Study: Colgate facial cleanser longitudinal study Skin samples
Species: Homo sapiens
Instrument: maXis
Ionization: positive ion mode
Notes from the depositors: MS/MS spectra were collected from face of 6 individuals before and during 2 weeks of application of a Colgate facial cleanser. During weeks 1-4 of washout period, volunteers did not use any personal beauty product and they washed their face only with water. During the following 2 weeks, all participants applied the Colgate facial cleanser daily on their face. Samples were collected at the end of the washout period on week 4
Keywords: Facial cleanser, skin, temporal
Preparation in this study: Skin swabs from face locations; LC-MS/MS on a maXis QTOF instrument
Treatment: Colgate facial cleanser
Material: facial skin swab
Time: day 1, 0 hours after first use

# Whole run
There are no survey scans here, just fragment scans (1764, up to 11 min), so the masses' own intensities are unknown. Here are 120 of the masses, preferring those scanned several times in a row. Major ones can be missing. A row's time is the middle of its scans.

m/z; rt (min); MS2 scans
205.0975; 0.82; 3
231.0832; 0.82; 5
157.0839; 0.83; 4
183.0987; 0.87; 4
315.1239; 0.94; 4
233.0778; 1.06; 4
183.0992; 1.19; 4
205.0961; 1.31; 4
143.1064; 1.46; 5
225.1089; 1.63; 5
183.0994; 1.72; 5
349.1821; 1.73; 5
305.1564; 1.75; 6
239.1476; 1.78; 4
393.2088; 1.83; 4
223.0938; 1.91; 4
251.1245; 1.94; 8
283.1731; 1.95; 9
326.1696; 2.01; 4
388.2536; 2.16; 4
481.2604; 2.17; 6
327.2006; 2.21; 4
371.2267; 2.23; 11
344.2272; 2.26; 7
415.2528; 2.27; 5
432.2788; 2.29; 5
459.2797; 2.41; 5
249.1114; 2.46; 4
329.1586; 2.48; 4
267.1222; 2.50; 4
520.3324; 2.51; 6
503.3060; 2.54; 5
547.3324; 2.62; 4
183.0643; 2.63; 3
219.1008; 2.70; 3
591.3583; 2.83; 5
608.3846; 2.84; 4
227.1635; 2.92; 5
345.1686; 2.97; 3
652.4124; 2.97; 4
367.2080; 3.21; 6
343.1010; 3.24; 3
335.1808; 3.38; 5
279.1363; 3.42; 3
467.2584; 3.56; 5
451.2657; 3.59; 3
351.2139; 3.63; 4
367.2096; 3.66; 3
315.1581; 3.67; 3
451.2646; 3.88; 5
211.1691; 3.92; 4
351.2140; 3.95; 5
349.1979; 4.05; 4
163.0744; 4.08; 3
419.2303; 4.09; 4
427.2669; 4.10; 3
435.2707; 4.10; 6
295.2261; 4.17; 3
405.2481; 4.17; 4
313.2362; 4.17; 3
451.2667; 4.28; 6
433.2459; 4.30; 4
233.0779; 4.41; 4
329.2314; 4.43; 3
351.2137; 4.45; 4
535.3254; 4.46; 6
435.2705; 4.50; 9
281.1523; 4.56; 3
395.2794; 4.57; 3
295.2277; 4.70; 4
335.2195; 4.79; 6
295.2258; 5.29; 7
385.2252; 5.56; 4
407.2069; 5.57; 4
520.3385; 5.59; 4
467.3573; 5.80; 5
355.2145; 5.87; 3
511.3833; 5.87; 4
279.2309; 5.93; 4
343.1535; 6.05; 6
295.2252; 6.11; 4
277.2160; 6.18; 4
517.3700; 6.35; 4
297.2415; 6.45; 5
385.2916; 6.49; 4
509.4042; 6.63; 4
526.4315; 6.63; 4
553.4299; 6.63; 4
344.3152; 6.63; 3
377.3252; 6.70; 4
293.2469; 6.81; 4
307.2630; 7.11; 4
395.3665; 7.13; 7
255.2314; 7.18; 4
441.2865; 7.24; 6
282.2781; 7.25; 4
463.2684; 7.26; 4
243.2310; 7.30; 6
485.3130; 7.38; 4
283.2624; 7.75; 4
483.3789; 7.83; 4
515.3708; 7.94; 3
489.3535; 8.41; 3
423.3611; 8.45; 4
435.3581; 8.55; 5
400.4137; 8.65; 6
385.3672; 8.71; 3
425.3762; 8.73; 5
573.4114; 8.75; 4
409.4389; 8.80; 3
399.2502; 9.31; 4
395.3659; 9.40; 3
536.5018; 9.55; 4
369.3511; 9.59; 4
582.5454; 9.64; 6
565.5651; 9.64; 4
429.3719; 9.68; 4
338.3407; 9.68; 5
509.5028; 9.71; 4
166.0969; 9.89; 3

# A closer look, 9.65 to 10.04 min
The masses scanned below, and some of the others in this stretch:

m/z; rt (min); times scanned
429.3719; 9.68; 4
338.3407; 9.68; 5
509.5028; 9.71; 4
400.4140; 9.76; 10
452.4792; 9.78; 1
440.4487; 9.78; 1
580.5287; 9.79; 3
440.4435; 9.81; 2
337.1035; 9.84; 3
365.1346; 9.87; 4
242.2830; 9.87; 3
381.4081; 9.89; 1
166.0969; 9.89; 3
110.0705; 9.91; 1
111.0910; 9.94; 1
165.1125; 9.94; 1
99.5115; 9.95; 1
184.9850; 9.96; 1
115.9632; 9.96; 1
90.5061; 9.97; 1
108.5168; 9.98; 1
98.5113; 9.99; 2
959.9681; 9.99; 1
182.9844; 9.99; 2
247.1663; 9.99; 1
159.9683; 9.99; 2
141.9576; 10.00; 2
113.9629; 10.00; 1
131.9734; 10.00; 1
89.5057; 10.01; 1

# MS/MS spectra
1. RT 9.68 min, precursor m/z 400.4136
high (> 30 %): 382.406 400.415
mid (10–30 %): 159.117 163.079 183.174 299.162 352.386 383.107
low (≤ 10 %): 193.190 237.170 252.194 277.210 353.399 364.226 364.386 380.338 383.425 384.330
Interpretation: Composition C25H54NO2+; not identified further. This scan alone may not settle the call.

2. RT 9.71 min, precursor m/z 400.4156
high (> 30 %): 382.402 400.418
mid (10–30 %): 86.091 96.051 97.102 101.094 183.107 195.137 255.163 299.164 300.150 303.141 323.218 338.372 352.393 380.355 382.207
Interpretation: Best ion formula, uncertain: C25H54NO2+. This scan alone may not settle the call.

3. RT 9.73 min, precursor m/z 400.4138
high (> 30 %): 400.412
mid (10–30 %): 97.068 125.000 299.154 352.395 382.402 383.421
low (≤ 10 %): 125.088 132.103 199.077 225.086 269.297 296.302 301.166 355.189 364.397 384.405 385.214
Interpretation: Best ion formula, uncertain: C25H54NO2+.

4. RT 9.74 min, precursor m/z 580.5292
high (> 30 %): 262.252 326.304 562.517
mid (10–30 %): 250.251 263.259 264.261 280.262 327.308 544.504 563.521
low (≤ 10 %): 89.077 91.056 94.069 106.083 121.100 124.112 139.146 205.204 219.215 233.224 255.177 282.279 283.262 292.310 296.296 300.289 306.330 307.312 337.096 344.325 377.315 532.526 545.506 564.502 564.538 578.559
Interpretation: A weak lead: Cer 36:2;O3, C36H69NO4, [M+H]+. Estimated probability 0.58.
Peak assignments: m/z 121.100 C9H13+; m/z 250.251 C17H32N+; m/z 262.252 C18H32N+; m/z 280.262 C18H34NO+; m/z 282.279 C18H36NO+; m/z 283.262 C18H35O2+; m/z 326.304 C20H40NO2+; m/z 544.504 C36H66NO2+; m/z 562.517 C36H68NO3+

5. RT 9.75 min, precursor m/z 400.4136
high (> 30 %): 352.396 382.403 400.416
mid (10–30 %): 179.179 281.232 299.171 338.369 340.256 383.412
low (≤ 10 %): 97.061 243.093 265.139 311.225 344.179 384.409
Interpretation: Best ion formula, uncertain: C25H54NO2+.

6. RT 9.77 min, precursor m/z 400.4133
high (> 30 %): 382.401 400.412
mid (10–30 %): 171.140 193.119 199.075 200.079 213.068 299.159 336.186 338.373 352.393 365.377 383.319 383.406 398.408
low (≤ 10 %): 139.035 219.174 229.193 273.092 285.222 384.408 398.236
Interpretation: Composition C25H54NO2+; not identified further.

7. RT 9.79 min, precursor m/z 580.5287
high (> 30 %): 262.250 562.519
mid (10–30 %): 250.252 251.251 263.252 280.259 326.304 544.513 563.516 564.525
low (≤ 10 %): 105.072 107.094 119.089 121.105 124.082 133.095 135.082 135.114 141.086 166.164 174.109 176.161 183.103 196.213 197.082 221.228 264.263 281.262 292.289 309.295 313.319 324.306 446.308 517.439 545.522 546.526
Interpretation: Composition C36H70NO4+; not identified further. This scan alone may not settle the call. Some main peaks are unassigned, so the spectrum may be mixed.

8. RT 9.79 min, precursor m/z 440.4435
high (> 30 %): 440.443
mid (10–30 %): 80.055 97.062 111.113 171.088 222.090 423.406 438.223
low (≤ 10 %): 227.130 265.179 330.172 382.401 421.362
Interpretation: Best ion formula, uncertain: C28H58NO2+. This scan alone may not settle the call.

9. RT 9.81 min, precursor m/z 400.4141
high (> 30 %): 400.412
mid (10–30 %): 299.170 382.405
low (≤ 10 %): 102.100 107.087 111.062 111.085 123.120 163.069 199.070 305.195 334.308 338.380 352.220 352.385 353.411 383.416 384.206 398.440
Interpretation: Composition C25H54NO2+; not identified further.

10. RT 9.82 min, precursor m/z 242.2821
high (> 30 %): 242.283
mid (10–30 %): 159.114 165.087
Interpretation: Composition C16H36N+; not identified further. This scan alone may not settle the call.

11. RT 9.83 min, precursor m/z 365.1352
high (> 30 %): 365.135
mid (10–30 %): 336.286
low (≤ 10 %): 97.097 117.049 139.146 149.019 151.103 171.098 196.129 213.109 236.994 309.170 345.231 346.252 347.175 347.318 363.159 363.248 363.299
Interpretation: Composition C20H22NaO5+; not identified further. This ion alone may not settle the call.

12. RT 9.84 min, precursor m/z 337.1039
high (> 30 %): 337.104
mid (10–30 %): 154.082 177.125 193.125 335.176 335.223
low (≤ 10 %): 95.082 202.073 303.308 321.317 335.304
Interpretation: Best ion formula, uncertain: C18H18NaO5+.

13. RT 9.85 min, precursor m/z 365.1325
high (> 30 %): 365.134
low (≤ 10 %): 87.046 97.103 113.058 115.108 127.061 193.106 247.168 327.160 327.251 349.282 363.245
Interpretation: Best ion formula, uncertain: C20H22NaO5+. This ion alone may not settle the call.

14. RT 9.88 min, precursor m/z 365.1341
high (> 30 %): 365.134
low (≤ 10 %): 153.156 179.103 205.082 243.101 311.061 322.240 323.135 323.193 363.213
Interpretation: Best ion formula, uncertain: C20H22NaO5+. This ion alone may not settle the call.

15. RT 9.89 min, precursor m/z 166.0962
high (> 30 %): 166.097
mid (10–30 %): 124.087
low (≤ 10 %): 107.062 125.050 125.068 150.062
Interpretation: Best ion formula, uncertain: C8H12N3O+. This scan alone may not settle the call.

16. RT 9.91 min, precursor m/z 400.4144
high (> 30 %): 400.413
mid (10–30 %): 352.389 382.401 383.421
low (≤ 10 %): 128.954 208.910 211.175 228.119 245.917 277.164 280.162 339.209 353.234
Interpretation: Likely formula C25H53NO2 ([M+H]+, ion C25H54NO2+).

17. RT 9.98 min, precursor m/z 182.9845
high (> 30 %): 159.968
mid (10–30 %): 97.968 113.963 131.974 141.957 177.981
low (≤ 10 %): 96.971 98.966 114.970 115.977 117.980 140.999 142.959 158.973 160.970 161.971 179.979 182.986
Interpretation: Likely inorganic or metal-containing ion. Estimated probability 0.80.

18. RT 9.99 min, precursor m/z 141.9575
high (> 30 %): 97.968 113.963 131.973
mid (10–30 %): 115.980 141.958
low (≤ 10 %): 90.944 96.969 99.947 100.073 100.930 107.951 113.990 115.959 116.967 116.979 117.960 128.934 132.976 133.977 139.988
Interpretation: Likely inorganic or metal-containing ion. Estimated probability 0.80.

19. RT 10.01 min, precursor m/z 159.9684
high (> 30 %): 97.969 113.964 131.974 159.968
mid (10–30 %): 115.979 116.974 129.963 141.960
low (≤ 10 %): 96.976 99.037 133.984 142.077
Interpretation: Likely inorganic or metal-containing ion. Estimated probability 0.80.

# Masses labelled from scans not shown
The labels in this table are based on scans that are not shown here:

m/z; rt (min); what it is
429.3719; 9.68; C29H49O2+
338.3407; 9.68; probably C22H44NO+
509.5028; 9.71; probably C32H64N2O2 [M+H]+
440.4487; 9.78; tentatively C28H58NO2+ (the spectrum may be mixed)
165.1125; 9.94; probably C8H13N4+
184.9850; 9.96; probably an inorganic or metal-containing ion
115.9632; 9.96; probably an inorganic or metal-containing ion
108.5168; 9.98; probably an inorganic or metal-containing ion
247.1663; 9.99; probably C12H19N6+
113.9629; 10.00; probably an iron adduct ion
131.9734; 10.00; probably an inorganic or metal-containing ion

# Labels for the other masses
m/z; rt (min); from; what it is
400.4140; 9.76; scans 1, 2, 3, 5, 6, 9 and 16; probably C25H53NO2 [M+H]+
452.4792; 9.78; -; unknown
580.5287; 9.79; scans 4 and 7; tentatively Cer 36:2;O3, C36H69NO4 [M+H]+
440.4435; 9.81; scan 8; tentatively C28H58NO2+
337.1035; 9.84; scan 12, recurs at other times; tentatively C18H18NaO5+ (perhaps background, or a peak's tail)
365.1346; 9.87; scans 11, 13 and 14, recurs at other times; probably C20H22NaO5+ (perhaps background, or a peak's tail)
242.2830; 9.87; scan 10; probably C16H36N+
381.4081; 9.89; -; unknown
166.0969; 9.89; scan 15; tentatively C8H12N3O+
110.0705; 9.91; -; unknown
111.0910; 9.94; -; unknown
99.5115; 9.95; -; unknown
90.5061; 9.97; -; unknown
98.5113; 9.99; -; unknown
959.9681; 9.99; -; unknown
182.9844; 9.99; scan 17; probably an inorganic or metal-containing ion
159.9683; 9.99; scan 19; probably an inorganic or metal-containing ion
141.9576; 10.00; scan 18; probably an inorganic or metal-containing ion
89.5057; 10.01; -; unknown